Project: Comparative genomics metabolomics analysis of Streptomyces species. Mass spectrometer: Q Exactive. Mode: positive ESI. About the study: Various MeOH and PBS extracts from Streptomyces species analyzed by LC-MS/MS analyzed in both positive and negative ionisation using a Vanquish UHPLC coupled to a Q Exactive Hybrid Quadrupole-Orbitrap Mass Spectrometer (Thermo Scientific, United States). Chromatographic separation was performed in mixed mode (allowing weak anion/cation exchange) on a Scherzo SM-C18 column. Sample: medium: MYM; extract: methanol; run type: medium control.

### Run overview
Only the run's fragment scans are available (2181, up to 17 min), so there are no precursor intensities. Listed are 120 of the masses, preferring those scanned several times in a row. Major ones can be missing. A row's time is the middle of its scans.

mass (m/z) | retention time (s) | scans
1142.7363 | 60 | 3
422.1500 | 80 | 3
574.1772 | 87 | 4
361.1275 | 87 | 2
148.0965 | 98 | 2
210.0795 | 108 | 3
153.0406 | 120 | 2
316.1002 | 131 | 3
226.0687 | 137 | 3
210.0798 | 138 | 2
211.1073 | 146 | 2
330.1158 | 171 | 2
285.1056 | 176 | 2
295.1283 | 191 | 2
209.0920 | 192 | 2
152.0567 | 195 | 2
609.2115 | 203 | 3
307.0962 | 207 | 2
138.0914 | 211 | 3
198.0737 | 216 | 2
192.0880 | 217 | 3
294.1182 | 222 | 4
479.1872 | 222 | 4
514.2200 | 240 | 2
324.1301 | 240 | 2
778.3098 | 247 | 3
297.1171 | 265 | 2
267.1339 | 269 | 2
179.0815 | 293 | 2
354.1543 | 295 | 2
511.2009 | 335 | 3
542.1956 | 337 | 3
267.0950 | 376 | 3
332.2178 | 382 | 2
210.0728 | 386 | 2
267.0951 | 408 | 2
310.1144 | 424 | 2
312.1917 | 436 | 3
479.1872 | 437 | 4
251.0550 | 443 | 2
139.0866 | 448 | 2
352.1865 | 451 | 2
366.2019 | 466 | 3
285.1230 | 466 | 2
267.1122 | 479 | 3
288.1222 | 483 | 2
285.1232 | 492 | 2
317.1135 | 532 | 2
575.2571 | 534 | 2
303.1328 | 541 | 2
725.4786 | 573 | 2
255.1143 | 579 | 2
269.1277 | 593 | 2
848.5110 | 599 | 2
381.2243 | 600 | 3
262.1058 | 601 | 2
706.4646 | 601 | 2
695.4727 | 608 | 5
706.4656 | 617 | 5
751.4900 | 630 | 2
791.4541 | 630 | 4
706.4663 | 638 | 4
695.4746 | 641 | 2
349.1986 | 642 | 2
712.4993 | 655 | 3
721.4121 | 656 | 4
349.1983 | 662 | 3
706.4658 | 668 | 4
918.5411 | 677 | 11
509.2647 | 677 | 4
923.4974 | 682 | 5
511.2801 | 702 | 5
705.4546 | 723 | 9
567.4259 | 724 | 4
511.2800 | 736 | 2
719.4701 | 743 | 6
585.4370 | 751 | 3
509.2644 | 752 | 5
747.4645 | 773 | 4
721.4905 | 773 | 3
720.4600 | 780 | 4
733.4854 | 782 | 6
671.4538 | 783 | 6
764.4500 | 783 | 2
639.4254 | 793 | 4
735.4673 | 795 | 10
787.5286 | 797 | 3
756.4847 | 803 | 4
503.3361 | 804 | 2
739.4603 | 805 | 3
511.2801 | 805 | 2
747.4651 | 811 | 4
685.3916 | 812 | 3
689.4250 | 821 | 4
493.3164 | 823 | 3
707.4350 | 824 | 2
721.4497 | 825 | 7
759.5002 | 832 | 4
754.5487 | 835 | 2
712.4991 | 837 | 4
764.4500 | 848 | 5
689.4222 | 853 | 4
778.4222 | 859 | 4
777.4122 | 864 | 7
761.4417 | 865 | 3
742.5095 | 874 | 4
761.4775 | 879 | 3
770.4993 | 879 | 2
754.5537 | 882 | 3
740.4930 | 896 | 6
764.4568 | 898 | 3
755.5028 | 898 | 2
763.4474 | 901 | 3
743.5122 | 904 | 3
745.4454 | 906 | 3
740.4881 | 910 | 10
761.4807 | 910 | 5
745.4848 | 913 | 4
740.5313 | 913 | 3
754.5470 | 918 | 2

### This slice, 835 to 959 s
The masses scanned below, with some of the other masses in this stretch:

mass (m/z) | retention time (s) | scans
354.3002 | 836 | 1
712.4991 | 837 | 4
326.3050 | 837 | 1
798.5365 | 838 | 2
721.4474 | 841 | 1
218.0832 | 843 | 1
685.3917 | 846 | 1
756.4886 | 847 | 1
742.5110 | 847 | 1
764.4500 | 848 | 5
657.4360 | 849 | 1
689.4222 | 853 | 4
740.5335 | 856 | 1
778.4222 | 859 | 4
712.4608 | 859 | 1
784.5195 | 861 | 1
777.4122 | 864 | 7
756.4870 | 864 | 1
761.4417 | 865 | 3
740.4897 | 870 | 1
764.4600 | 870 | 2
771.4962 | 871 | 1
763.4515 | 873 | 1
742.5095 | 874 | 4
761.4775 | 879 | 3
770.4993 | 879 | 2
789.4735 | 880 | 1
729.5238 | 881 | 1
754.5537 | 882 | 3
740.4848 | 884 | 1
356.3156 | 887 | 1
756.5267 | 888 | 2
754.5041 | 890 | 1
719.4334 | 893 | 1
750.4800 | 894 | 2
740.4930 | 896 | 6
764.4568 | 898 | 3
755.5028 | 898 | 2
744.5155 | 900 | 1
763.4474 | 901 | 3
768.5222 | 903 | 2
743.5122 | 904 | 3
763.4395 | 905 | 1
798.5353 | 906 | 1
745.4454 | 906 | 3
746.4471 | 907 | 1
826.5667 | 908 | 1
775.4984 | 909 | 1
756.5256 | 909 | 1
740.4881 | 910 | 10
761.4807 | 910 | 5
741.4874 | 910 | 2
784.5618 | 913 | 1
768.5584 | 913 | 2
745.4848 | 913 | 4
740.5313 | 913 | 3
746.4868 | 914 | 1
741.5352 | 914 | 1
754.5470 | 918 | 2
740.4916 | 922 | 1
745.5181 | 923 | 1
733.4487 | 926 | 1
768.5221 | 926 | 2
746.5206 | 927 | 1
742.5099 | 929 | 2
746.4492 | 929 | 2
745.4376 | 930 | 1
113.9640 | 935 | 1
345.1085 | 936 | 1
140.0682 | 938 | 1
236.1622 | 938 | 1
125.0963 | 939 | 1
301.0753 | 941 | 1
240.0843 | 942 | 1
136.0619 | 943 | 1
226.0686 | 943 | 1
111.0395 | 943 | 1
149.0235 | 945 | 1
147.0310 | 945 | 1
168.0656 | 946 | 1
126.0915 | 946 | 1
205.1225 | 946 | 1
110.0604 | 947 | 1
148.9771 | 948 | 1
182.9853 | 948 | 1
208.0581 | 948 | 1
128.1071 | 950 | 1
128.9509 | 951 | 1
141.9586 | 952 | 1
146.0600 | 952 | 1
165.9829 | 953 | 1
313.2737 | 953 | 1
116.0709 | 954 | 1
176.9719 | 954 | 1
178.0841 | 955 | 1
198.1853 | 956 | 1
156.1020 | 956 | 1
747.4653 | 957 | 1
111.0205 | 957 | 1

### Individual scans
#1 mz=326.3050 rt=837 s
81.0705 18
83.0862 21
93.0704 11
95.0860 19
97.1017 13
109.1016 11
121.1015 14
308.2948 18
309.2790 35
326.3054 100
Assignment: A weak lead: NAE 18:1, C20H39NO2, [M+H]+. Confidence 0.53.
Fragment ions: m/z 326.3054 precursor | m/z 309.2790 C20H37O2+ (loss of NH3) | m/z 308.2948 C20H38NO+ (loss of H2O) | m/z 121.1015 C9H13+ | m/z 109.1016 C8H13+ | m/z 97.1017 C7H13+ | m/z 95.0860 C7H11+ | m/z 93.0704 C7H9+ | m/z 83.0862 C6H11+ | m/z 81.0705 C6H9+

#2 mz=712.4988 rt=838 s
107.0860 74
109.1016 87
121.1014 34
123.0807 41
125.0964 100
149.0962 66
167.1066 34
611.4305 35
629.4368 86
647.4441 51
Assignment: Tentatively CC1CC(C)C(O)(CO)OC1C1CC(C)C(C2(C)CCC(C3(C)CC(C)C4(OC(CC5CCC(C)C(C(C)C(=O)O)O5)CCC4C)O3)O2)O1 or a related isomer (C39H66O10, [M+NH4]+). Confidence 0.50.
Ranked candidates for C39H66O10 [M+NH4]+: CC1CC(C)C(O)(CO)OC1C1CC(C)C(C2(C)CCC(C3(C)CC(C)C4(OC(CC5CCC(C)C(C(C)C(=O)O)O5)CCC4C)O3)O2)O1, p=12% | COC1CC(CC2CCC(C)C(C(C)C(=O)O)O2)OC2(OC(C)(C3CCC(C)(C4OC(C5OC(O)C(C)CC5C)CC4C)O3)CC2C)C1C, p=6% | not listed, p=82%
Fragment ions: m/z 611.4305 C38H59O6+ | m/z 167.1066 C10H15O2+ | m/z 149.0962 C10H13O+ | m/z 125.0964 C8H13O+ | m/z 123.0807 C8H11O+ | m/z 121.1014 C9H13+ | m/z 109.1016 C8H13+ | m/z 107.0860 C8H11+

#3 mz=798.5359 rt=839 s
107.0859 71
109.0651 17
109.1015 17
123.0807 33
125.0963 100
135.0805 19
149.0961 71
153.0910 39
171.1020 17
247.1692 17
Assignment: Tentatively CCC(=O)OC1(CO)OC(C2CC(C)C(C3(C)CCC(C4(C)CC(C)C5(OC(CC6CCC(C)C(C(C)C(=O)O)O6)CC(OC)C5C)O4)O3)O2)C(C)CC1C or a related isomer (C43H72O12, [M+NH4]+). Confidence 0.51.
Fragment ions: m/z 247.1692 C16H23O2+ | m/z 171.1020 C9H15O3+ | m/z 153.0910 C9H13O2+ | m/z 149.0961 C10H13O+ | m/z 135.0805 C9H11O+ | m/z 125.0963 C8H13O+ | m/z 123.0807 C8H11O+ | m/z 109.1015 C8H13+ | m/z 109.0651 C7H9O+ | m/z 107.0859 C8H11+

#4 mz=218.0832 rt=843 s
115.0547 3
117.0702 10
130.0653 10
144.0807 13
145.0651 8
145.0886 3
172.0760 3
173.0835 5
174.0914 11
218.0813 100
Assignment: By mass alone: 130.0653 C9H8N+, 117.0702 C9H9+, 115.0547 C9H7+. No formula scored well. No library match.

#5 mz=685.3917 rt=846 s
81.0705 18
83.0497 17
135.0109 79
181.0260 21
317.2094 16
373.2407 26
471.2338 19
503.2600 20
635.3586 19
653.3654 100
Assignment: Ion C37H58NaO10+, likely [M+Na]+ of C37H58O10; structure open. Confidence 0.79.
Fragment ions: m/z 653.3654 C36H54NaO9+ (loss of CH4O) | m/z 317.2094 C18H30NaO3+ | m/z 181.0260 C10H6NaO2+ | m/z 83.0497 C5H7O+ | m/z 81.0705 C6H9+

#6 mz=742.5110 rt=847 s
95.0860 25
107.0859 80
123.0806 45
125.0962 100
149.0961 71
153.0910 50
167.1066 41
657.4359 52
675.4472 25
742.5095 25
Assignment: [M+NH4]+ of C40H68O11; best candidate, uncertain: Nigericin, COC1CC(CC2CCC(C)C(C(C)C(=O)O)O2)OC2(OC(C)(C3CCC(C)(C4OC(C5OC(O)(CO)C(C)CC5C)CC4C)O3)CC2C)C1C. Confidence 0.53.
Ranked candidates for C40H68O11 [M+NH4]+: Nigericin, COC1CC(CC2CCC(C)C(C(C)C(=O)O)O2)OC2(OC(C)(C3CCC(C)(C4OC(C5OC(O)(CO)C(C)CC5C)CC4C)O3)CC2C)C1C, p=53% | Abierixin, COC1CC(CC(O)CCC(C)C=C(C)C(=O)O)OC2(OC(C)(C3CCC(C)(C4OC(C5OC(O)(CO)C(C)CC5C)CC4C)O3)CC2C)C1C, p=12% | CC1CC(C)C(O)(CO)OC1C1CC(C)C(C2(C)CCC(C3(C)CC(C)C4(OC(CC5CCC(C)C(C(C)C(=O)O)O5)CC(CO)C4C)O3)O2)O1, p=4% | not listed, p=31%
Fragment ions: m/z 742.5095 precursor | m/z 675.4472 C39H63O9+ | m/z 657.4359 C39H61O8+ | m/z 167.1066 C10H15O2+ | m/z 153.0910 C9H13O2+ | m/z 149.0961 C10H13O+ | m/z 125.0962 C8H13O+ | m/z 123.0806 C8H11O+ | m/z 107.0859 C8H11+ | m/z 95.0860 C7H11+

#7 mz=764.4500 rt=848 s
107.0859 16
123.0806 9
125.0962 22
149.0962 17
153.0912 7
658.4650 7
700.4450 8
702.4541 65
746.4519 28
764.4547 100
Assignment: By mass alone: 153.0912 C9H13O2+, 149.0962 C10H13O+, 125.0962 C8H13O+, 123.0806 C8H11O+, 107.0859 C8H11+. No formula scored well. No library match.

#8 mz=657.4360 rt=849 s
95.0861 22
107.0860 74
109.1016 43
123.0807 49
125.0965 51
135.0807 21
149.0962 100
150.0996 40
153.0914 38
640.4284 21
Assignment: Tentatively C=CC=CCCC1OC2CCC3(C)OC4C(O)CC5(C)OC(CCC=C(C)C(C)=CC=O)C(C)CC5OC4CC3OC2CCC1(C)O or a related isomer (C39H60O8, [M+H]+). Confidence 0.51.
Ranked candidates for C39H60O8 [M+H]+: C=CC=CCCC1OC2CCC3(C)OC4C(O)CC5(C)OC(CCC=C(C)C(C)=CC=O)C(C)CC5OC4CC3OC2CCC1(C)O, p=17% | C=CC=CCCC1CC(C)(O)CC2OC3CC4OC5CC(C)C(CCC=C(C)C(C)=CC=O)OC5(C)CC(O)C4OC3(C)CCC2O1, p=10% | not listed, p=73%
Fragment ions: m/z 153.0914 C9H13O2+ | m/z 149.0962 C10H13O+ | m/z 135.0807 C9H11O+ | m/z 125.0965 C8H13O+ | m/z 123.0807 C8H11O+ | m/z 109.1016 C8H13+ | m/z 107.0860 C8H11+ | m/z 95.0861 C7H11+

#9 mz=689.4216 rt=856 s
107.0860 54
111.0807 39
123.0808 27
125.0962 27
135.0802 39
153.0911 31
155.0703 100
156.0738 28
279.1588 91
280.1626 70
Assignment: By mass alone: 155.0703 C8H11O3+, 135.0802 C9H11O+, 125.0962 C8H13O+, 123.0808 C8H11O+, 111.0807 C7H11O+, 107.0860 C8H11+. Ranked ion formulas (unconfirmed): C34H61N2O12+, score 0.24. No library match.

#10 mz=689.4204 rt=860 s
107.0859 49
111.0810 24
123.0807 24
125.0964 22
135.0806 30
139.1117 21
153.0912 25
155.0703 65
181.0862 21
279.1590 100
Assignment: By mass alone: 155.0703 C8H11O3+, 139.1117 C9H15O+, 135.0806 C9H11O+, 125.0964 C8H13O+, 123.0807 C8H11O+, 111.0810 C7H11O+, 107.0859 C8H11+. Ranked ion formulas (unconfirmed): C46H57O5+, score 0.27. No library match.

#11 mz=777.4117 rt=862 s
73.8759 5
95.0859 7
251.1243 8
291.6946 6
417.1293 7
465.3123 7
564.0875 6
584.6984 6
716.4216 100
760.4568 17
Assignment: By mass alone: 95.0859 C7H11+. No formula scored well. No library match.

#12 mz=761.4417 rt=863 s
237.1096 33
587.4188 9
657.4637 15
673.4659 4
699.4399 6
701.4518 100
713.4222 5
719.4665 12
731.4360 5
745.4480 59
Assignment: Ion formula probably C40H66NaO12+. Another ion of the same compound would help confirm this.

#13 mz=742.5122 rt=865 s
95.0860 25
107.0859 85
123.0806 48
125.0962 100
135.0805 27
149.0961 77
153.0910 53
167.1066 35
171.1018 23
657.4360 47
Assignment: [M+NH4]+ of C40H68O11; best candidate, uncertain: Nigericin, COC1CC(CC2CCC(C)C(C(C)C(=O)O)O2)OC2(OC(C)(C3CCC(C)(C4OC(C5OC(O)(CO)C(C)CC5C)CC4C)O3)CC2C)C1C. Confidence 0.53.
Ranked candidates for C40H68O11 [M+NH4]+: Nigericin, COC1CC(CC2CCC(C)C(C(C)C(=O)O)O2)OC2(OC(C)(C3CCC(C)(C4OC(C5OC(O)(CO)C(C)CC5C)CC4C)O3)CC2C)C1C, p=53% | Abierixin, COC1CC(CC(O)CCC(C)C=C(C)C(=O)O)OC2(OC(C)(C3CCC(C)(C4OC(C5OC(O)(CO)C(C)CC5C)CC4C)O3)CC2C)C1C, p=12% | CC1CC(C)C(O)(CO)OC1C1CC(C)C(C2(C)CCC(C3(C)CC(C)C4(OC(CC5CCC(C)C(C(C)C(=O)O)O5)CC(CO)C4C)O3)O2)O1, p=4% | not listed, p=31%
Fragment ions: m/z 657.4360 C39H61O8+ | m/z 171.1018 C9H15O3+ | m/z 167.1066 C10H15O2+ | m/z 153.0910 C9H13O2+ | m/z 149.0961 C10H13O+ | m/z 135.0805 C9H11O+ | m/z 125.0962 C8H13O+ | m/z 123.0806 C8H11O+ | m/z 107.0859 C8H11+ | m/z 95.0860 C7H11+

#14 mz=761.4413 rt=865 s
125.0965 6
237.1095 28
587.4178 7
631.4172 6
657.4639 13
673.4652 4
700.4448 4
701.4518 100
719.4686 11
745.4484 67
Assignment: Ion formula probably C40H66NaO12+. Another ion of the same compound would help confirm this.

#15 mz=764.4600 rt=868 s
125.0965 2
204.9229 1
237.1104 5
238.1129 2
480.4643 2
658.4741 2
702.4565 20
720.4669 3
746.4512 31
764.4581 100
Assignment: Losses from the precursor: H2O to 746.4512. By mass alone: 125.0965 C8H13O+. No formula scored well. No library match.

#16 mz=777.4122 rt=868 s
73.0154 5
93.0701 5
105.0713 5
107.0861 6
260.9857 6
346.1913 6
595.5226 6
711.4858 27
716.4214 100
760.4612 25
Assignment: By mass alone: 107.0861 C8H11+, 93.0701 C7H9+. No formula scored well. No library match.

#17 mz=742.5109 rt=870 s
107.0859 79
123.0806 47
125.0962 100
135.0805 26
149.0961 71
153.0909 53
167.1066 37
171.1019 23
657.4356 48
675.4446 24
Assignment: [M+NH4]+ of C40H68O11; best candidate, uncertain: Nigericin, COC1CC(CC2CCC(C)C(C(C)C(=O)O)O2)OC2(OC(C)(C3CCC(C)(C4OC(C5OC(O)(CO)C(C)CC5C)CC4C)O3)CC2C)C1C. Confidence 0.53.
Ranked candidates for C40H68O11 [M+NH4]+: Nigericin, COC1CC(CC2CCC(C)C(C(C)C(=O)O)O2)OC2(OC(C)(C3CCC(C)(C4OC(C5OC(O)(CO)C(C)CC5C)CC4C)O3)CC2C)C1C, p=53% | Abierixin, COC1CC(CC(O)CCC(C)C=C(C)C(=O)O)OC2(OC(C)(C3CCC(C)(C4OC(C5OC(O)(CO)C(C)CC5C)CC4C)O3)CC2C)C1C, p=12% | CC1CC(C)C(O)(CO)OC1C1CC(C)C(C2(C)CCC(C3(C)CC(C)C4(OC(CC5CCC(C)C(C(C)C(=O)O)O5)CC(CO)C4C)O3)O2)O1, p=4% | not listed, p=31%
Fragment ions: m/z 657.4356 C39H61O8+ | m/z 171.1019 C9H15O3+ | m/z 167.1066 C10H15O2+ | m/z 153.0909 C9H13O2+ | m/z 149.0961 C10H13O+ | m/z 135.0805 C9H11O+ | m/z 125.0962 C8H13O+ | m/z 123.0806 C8H11O+ | m/z 107.0859 C8H11+

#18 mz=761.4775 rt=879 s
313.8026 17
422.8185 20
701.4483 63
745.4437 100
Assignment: Ion formula probably C41H70NaO11+. Another ion of the same compound would help confirm this. Some main peaks are unassigned, so the spectrum may be mixed.

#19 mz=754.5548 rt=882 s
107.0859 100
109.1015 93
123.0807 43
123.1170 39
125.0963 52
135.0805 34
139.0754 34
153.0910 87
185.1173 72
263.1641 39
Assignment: By mass alone: 135.0805 C9H11O+, 125.0963 C8H13O+, 123.1170 C9H15+, 123.0807 C8H11O+, 109.1015 C8H13+, 107.0859 C8H11+. No formula scored well. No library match.

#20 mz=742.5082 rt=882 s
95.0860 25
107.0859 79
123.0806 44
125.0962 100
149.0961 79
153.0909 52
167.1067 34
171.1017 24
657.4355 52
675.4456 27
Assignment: [M+NH4]+ of C40H68O11; best candidate, uncertain: Nigericin, COC1CC(CC2CCC(C)C(C(C)C(=O)O)O2)OC2(OC(C)(C3CCC(C)(C4OC(C5OC(O)(CO)C(C)CC5C)CC4C)O3)CC2C)C1C. Confidence 0.53.
Ranked candidates for C40H68O11 [M+NH4]+: Nigericin, COC1CC(CC2CCC(C)C(C(C)C(=O)O)O2)OC2(OC(C)(C3CCC(C)(C4OC(C5OC(O)(CO)C(C)CC5C)CC4C)O3)CC2C)C1C, p=53% | Abierixin, COC1CC(CC(O)CCC(C)C=C(C)C(=O)O)OC2(OC(C)(C3CCC(C)(C4OC(C5OC(O)(CO)C(C)CC5C)CC4C)O3)CC2C)C1C, p=12% | CC1CC(C)C(O)(CO)OC1C1CC(C)C(C2(C)CCC(C3(C)CC(C)C4(OC(CC5CCC(C)C(C(C)C(=O)O)O5)CC(CO)C4C)O3)O2)O1, p=4% | not listed, p=31%
Fragment ions: m/z 675.4456 C39H63O9+ | m/z 657.4355 C39H61O8+ | m/z 171.1017 C9H15O3+ | m/z 167.1067 C10H15O2+ | m/z 153.0909 C9H13O2+ | m/z 149.0961 C10H13O+ | m/z 125.0962 C8H13O+ | m/z 123.0806 C8H11O+ | m/z 107.0859 C8H11+ | m/z 95.0860 C7H11+

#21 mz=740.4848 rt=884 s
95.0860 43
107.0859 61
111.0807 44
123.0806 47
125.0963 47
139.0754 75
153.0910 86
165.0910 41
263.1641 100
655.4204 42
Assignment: By mass alone: 125.0963 C8H13O+, 123.0806 C8H11O+, 111.0807 C7H11O+, 107.0859 C8H11+, 95.0860 C7H11+. Ranked ion formulas (unconfirmed): C40H71NO9P+, score 0.41; C42H66N3O8+, score 0.12. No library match.

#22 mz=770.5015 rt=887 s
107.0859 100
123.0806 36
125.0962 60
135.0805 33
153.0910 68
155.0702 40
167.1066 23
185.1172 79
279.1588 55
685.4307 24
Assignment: By mass alone: 155.0702 C8H11O3+, 135.0805 C9H11O+, 125.0962 C8H13O+, 123.0806 C8H11O+, 107.0859 C8H11+. No formula scored well. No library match.

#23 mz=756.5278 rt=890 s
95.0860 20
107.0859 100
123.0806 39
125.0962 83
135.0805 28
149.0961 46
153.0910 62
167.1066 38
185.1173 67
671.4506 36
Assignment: Ion C41H74NO11+, likely [M+NH4]+ of C41H70O11; structure open. Confidence 1.00.
Ranked candidates for C41H70O11 [M+NH4]+: COC1CC(CC2CCC(C)C(C(C)C(=O)O)O2)OC2(OC(C)(C3CCC(C)(C4OC(C5OC(CO)(OC)C(C)CC5C)CC4C)O3)CC2C)C1C, p=8% | COCC1(O)OC(C2CC(C)C(C3(C)CCC(C4(C)CC(C)C5(OC(CC6CCC(C)C(C(C)C(=O)O)O6)CC(OC)C5C)O4)O3)O2)C(C)CC1C, p=4% | COC(=O)C(C)C1OC(CC2CC(OC)C(C)C3(O2)OC(C)(C2CCC(C)(C4OC(C5OC(O)(CO)C(C)CC5C)CC4C)O2)CC3C)CCC1C (in silico), p=4% | COC1CC(CC(O)CCC(C)C=C(C)C(=O)O)OC2(OC(C)(C3CCC(C)(C4OC(C5OC(OC)(OC)C(C)CC5C)CC4C)O3)CC2C)C1C, p=4% | not listed, p=80%
Fragment ions: m/z 185.1173 C10H17O3+ | m/z 167.1066 C10H15O2+ | m/z 153.0910 C9H13O2+ | m/z 149.0961 C10H13O+ | m/z 135.0805 C9H11O+ | m/z 125.0962 C8H13O+ | m/z 123.0806 C8H11O+ | m/z 107.0859 C8H11+ | m/z 95.0860 C7H11+

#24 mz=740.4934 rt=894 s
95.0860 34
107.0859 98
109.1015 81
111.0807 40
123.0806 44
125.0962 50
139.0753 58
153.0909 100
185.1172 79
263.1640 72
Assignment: Ion C40H70NO11+, likely [M+NH4]+ of C40H66O11; structure open. Confidence 0.87.
Fragment ions: m/z 263.1640 C16H23O3+ | m/z 185.1172 C10H17O3+ | m/z 153.0909 C9H13O2+ | m/z 139.0753 C8H11O2+ | m/z 125.0962 C8H13O+ | m/z 123.0806 C8H11O+ | m/z 111.0807 C7H11O+ | m/z 109.1015 C8H13+ | m/z 107.0859 C8H11+ | m/z 95.0860 C7H11+

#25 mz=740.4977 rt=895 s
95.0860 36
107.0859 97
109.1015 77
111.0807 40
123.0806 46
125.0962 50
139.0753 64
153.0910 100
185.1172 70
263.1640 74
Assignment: Ion C40H70NO11+, likely [M+NH4]+ of C40H66O11; structure open. Confidence 0.87.
Fragment ions: m/z 263.1640 C16H23O3+ | m/z 185.1172 C10H17O3+ | m/z 153.0910 C9H13O2+ | m/z 139.0753 C8H11O2+ | m/z 125.0962 C8H13O+ | m/z 123.0806 C8H11O+ | m/z 111.0807 C7H11O+ | m/z 109.1015 C8H13+ | m/z 107.0859 C8H11+ | m/z 95.0860 C7H11+

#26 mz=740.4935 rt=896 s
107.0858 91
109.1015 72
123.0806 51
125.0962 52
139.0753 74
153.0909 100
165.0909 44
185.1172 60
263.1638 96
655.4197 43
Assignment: Ion C40H70NO11+, likely [M+NH4]+ of C40H66O11; structure open. Confidence 0.88.
Fragment ions: m/z 655.4197 C39H59O8+ | m/z 263.1638 C16H23O3+ | m/z 185.1172 C10H17O3+ | m/z 165.0909 C10H13O2+ | m/z 153.0909 C9H13O2+ | m/z 139.0753 C8H11O2+ | m/z 125.0962 C8H13O+ | m/z 123.0806 C8H11O+ | m/z 109.1015 C8H13+ | m/z 107.0858 C8H11+

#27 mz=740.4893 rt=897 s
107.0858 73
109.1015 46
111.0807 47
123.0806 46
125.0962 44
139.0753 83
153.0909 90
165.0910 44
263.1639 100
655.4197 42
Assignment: By mass alone: 125.0962 C8H13O+, 123.0806 C8H11O+, 111.0807 C7H11O+, 109.1015 C8H13+, 107.0858 C8H11+. Ranked ion formulas (unconfirmed): C47H66NO6+, score 0.37. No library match.

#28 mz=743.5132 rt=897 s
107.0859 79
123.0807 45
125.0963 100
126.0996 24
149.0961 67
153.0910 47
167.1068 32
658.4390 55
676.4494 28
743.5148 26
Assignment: Ion formula probably C40H72NO11+. What was isolated is the M+1 isotope of that ion. Confidence 0.55.

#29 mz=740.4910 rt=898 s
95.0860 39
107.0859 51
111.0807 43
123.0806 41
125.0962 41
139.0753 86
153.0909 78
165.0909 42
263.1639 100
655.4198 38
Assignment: Ion C40H70NO11+, likely [M+NH4]+ of C40H66O11; structure open. Confidence 0.89.
Fragment ions: m/z 655.4198 C39H59O8+ | m/z 263.1639 C16H23O3+ | m/z 165.0909 C10H13O2+ | m/z 153.0909 C9H13O2+ | m/z 139.0753 C8H11O2+ | m/z 125.0962 C8H13O+ | m/z 123.0806 C8H11O+ | m/z 111.0807 C7H11O+ | m/z 107.0859 C8H11+ | m/z 95.0860 C7H11+

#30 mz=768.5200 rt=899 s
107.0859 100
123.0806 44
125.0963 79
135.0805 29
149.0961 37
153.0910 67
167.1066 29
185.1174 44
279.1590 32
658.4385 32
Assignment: By mass alone: 149.0961 C10H13O+, 135.0805 C9H11O+, 125.0963 C8H13O+, 123.0806 C8H11O+, 107.0859 C8H11+. No formula scored well. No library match.

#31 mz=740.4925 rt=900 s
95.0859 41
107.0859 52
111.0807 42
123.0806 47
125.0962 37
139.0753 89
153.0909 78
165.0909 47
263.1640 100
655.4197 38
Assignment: Ion C40H70NO11+, likely [M+NH4]+ of C40H66O11; structure open. Confidence 0.89.
Fragment ions: m/z 655.4197 C39H59O8+ | m/z 263.1640 C16H23O3+ | m/z 165.0909 C10H13O2+ | m/z 153.0909 C9H13O2+ | m/z 139.0753 C8H11O2+ | m/z 125.0962 C8H13O+ | m/z 123.0806 C8H11O+ | m/z 111.0807 C7H11O+ | m/z 107.0859 C8H11+ | m/z 95.0859 C7H11+

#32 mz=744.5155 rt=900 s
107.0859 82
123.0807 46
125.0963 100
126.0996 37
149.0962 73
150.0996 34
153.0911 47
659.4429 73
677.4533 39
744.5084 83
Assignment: By mass alone: 149.0962 C10H13O+, 125.0963 C8H13O+, 123.0807 C8H11O+, 107.0859 C8H11+. Ranked ion formulas (unconfirmed): C42H70N3O8+, score 0.20; C40H75NO9P+, score 0.15. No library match.

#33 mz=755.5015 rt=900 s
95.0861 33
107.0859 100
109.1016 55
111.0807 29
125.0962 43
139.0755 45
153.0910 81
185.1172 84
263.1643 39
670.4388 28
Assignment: By mass alone: 125.0962 C8H13O+, 111.0807 C7H11O+, 109.1016 C8H13+, 107.0859 C8H11+, 95.0861 C7H11+. No formula scored well. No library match.

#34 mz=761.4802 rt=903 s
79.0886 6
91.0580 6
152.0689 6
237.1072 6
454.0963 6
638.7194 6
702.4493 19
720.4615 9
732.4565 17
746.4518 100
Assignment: Ion formula probably C41H70NaO11+. This scan alone may not settle the call.

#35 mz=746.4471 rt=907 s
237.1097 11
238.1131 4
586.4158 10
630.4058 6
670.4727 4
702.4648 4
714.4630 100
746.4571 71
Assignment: Ranked ion formulas (unconfirmed): C36H71NNaO9P2+, score 0.10. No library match.

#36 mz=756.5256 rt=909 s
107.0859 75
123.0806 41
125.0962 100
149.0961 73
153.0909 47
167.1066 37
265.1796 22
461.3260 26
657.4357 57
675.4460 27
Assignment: Tentatively COCC1(O)OC(C2CC(C)C(C3(C)CCC(C4(C)CC(C)C5(OC(CC6CCC(C)C(C(C)C(=O)O)O6)CC(OC)C5C)O4)O3)O2)C(C)CC1C or a related isomer (C41H70O11, [M+NH4]+). Confidence 0.52.
Fragment ions: m/z 675.4460 C39H63O9+ | m/z 657.4357 C39H61O8+ | m/z 461.3260 C28H45O5+ | m/z 265.1796 C16H25O3+ | m/z 167.1066 C10H15O2+ | m/z 153.0909 C9H13O2+ | m/z 149.0961 C10H13O+ | m/z 125.0962 C8H13O+ | m/z 123.0806 C8H11O+ | m/z 107.0859 C8H11+

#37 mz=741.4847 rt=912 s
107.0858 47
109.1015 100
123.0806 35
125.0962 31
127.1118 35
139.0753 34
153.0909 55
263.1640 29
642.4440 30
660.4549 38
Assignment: By mass alone: 127.1118 C8H15O+, 125.0962 C8H13O+, 123.0806 C8H11O+, 109.1015 C8H13+, 107.0858 C8H11+. No formula scored well. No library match.

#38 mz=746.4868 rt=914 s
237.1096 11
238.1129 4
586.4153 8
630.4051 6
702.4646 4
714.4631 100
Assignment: Ion formula probably C41H70NaO10+. What was isolated is the M+1 isotope of that ion.

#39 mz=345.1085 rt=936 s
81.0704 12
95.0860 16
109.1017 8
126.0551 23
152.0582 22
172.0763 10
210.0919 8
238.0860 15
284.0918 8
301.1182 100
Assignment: Losses from the precursor: CO2 to 301.1182. By mass alone: 126.0551 C6H8NO2+, 109.1017 C8H13+, 95.0860 C7H11+, 81.0704 C6H9+. Ranked ion formulas (unconfirmed): C17H17N2O6+, score 0.32. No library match.

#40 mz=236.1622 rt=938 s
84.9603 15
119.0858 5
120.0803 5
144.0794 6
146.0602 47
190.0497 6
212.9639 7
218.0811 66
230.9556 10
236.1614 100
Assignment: No formula scored well. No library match.

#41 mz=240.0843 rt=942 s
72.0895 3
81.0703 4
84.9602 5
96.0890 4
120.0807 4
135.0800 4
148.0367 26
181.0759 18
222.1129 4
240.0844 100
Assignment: Ion formula C9H15NNaO5+; adduct and structure open. Another ion of the same compound would help confirm this.

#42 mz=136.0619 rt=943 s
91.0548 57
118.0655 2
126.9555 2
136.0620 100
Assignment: Ion formula C5H6N5+; adduct and structure open.

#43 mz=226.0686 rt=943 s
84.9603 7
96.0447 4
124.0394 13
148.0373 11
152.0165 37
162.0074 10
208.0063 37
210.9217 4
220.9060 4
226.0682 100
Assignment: Ion formula C8H13NNaO5+; adduct and structure open. Another ion of the same compound would help confirm this.

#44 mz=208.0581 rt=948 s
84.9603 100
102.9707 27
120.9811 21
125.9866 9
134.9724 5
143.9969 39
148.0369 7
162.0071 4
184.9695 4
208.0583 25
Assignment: Ion formula C8H11NNaO4+; adduct and structure open. Another ion of the same compound would help confirm this. Some main peaks are unassigned, so the spectrum may be mixed.

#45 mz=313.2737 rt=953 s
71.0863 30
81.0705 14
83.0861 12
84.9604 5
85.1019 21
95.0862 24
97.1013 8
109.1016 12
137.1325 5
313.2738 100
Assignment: Probably MG 16:0, C19H38O4, as [M+H-H2O]+. Confidence 0.88.
Fragment ions: m/z 313.2738 precursor | m/z 137.1325 C10H17+ | m/z 109.1016 C8H13+ | m/z 97.1013 C7H13+ | m/z 95.0862 C7H11+ | m/z 85.1019 C6H13+ | m/z 83.0861 C6H11+ | m/z 81.0705 C6H9+ | m/z 71.0863 C5H11+

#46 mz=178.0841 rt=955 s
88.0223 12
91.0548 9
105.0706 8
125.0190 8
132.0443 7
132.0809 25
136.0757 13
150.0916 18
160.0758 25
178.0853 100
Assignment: Ion formula C8H13NNaO2+; adduct and structure open. Another ion of the same compound would help confirm this.

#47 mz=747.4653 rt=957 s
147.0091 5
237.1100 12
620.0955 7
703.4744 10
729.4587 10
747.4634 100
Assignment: Likely Nigericin, COC1CC(CC2CCC(C)C(C(C)C(=O)O)O2)OC2(OC(C)(C3CCC(C)(C4OC(C5OC(O)(CO)C(C)CC5C)CC4C)O3)CC2C)C1C or a close isomer (C40H68O11, [M+Na]+).

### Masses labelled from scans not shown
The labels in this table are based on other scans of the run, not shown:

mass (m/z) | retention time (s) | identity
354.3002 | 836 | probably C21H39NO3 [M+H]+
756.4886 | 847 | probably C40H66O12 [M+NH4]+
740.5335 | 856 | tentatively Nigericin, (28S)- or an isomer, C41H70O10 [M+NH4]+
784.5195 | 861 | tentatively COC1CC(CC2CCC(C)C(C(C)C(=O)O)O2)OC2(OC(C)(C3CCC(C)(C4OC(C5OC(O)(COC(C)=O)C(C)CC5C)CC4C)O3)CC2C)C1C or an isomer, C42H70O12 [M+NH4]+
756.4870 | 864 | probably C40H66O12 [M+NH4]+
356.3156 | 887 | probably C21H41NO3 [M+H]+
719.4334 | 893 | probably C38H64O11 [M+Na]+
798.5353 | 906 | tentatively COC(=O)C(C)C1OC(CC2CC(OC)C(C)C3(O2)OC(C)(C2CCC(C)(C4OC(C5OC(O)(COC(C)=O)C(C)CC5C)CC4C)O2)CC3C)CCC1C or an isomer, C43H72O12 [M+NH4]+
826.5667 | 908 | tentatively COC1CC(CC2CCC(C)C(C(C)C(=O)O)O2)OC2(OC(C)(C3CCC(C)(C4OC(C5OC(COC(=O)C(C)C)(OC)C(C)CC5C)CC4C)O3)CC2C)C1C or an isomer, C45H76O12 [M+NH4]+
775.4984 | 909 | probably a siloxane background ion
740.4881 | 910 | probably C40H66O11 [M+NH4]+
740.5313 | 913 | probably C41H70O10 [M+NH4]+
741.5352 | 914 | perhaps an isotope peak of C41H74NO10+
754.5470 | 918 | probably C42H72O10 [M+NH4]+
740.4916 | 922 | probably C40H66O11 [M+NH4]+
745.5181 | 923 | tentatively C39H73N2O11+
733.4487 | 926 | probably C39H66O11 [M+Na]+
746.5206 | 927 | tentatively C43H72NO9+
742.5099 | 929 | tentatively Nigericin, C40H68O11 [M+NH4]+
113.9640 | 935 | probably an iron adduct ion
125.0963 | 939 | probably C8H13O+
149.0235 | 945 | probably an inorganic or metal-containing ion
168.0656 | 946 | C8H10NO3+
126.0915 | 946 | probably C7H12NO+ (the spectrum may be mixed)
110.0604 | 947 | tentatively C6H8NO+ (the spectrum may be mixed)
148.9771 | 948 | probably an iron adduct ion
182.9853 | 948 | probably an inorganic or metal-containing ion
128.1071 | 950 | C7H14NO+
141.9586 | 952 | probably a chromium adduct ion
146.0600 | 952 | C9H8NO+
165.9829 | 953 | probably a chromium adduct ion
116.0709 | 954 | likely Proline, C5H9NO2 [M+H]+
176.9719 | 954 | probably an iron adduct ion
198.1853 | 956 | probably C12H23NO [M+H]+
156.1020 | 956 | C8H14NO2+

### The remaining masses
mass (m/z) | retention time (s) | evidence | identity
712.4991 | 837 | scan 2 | tentatively CC1CC(C)C(O)(CO)OC1C1CC(C)C(C2(C)CCC(C3(C)CC(C)C4(OC(CC5CCC(C)C(C(C)C(=O)O)O5)CCC4C)O3)O2)O1 or an isomer, C39H66O10 [M+NH4]+
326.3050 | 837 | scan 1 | tentatively NAE 18:1, C20H39NO2 [M+H]+
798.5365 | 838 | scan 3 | tentatively CCC(=O)OC1(CO)OC(C2CC(C)C(C3(C)CCC(C4(C)CC(C)C5(OC(CC6CCC(C)C(C(C)C(=O)O)O6)CC(OC)C5C)O4)O3)O2)C(C)CC1C or an isomer, C43H72O12 [M+NH4]+
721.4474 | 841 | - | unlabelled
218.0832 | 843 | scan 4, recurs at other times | unlabelled (perhaps background, or a peak's tail)
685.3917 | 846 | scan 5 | probably C37H58O10 [M+Na]+
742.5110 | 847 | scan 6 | tentatively Nigericin, C40H68O11 [M+NH4]+
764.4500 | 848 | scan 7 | unlabelled
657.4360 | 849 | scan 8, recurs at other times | tentatively C=CC=CCCC1OC2CCC3(C)OC4C(O)CC5(C)OC(CCC=C(C)C(C)=CC=O)C(C)CC5OC4CC3OC2CCC1(C)O or an isomer, C39H60O8 [M+H]+ (perhaps background, or a peak's tail)
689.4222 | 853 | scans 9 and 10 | unlabelled
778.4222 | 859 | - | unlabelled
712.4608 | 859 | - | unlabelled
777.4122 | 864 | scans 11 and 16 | unlabelled
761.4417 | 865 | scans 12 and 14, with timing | probably [M+Na]+ of the molecule that gives 756.4870 (C40H66O12)
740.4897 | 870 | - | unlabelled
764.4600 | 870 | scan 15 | unlabelled
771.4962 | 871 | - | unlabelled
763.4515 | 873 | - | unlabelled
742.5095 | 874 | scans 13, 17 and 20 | tentatively Nigericin, C40H68O11 [M+NH4]+
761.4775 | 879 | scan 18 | tentatively C41H70NaO11+ (the spectrum may be mixed)
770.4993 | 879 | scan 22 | unlabelled
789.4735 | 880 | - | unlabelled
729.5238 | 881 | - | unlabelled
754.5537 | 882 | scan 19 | unlabelled
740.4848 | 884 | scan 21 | unlabelled
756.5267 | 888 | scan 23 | probably C41H70O11 [M+NH4]+
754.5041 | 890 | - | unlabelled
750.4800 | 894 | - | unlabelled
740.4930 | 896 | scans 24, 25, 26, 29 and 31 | probably C40H66O11 [M+NH4]+
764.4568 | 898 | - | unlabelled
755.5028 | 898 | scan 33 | unlabelled
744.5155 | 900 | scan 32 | unlabelled
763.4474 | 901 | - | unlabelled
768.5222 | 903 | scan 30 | unlabelled
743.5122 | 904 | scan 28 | perhaps an isotope peak of C40H72NO11+
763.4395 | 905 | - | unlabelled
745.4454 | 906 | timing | probably [M+Na]+ of the molecule that gives 740.4881 (C40H66O11)
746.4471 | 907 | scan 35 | unlabelled
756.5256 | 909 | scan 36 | tentatively COCC1(O)OC(C2CC(C)C(C3(C)CCC(C4(C)CC(C)C5(OC(CC6CCC(C)C(C(C)C(=O)O)O6)CC(OC)C5C)O4)O3)O2)C(C)CC1C or an isomer, C41H70O11 [M+NH4]+
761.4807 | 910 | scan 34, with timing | probably [M+Na]+ of the molecule that gives 756.5256 (C41H70O11)
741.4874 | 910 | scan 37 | unlabelled
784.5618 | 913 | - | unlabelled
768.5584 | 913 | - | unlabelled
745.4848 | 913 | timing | probably [M+Na]+ of the molecule that gives 740.5313 (C41H70O10)
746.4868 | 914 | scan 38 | perhaps an isotope peak of C41H70NaO10+
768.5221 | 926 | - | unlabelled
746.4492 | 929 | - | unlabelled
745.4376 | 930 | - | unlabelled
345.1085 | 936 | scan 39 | unlabelled
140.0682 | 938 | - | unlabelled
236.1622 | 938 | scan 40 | unlabelled
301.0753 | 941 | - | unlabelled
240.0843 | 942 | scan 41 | probably C9H15NNaO5+
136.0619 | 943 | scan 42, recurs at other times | probably C5H6N5+ (perhaps background, or a peak's tail)
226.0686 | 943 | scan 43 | probably C8H13NNaO5+
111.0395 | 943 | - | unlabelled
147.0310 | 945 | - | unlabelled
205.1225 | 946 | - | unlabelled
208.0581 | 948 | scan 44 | probably C8H11NNaO4+ (the spectrum may be mixed)
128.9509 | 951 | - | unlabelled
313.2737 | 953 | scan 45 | likely MG 16:0, C19H38O4 [M+H-H2O]+
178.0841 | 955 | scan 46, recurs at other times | probably C8H13NNaO2+ (perhaps background, or a peak's tail)
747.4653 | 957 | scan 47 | likely Nigericin or an isomer, C40H68O11 [M+Na]+
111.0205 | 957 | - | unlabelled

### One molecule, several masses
- At 864 s, 2 masses probably come from one molecule, C40H66O12: 756.4870 [M+NH4]+ and 761.4417 [M+Na]+.
- At 909 s, 2 masses probably come from one molecule, tentatively COCC1(O)OC(C2CC(C)C(C3(C)CCC(C4(C)CC(C)C5(OC(CC6CCC(C)C(C(C)C(=O)O)O6)CC(OC)C5C)O4)O3)O2)C(C)CC1C or an isomer (C41H70O11): 756.5256 [M+NH4]+ and 761.4807 [M+Na]+.
- At 910 s, 2 masses probably come from one molecule, C40H66O11: 740.4881 [M+NH4]+ and 745.4454 [M+Na]+.
- At 913 s, 2 masses probably come from one molecule, C41H70O10: 740.5313 [M+NH4]+ and 745.4848 [M+Na]+.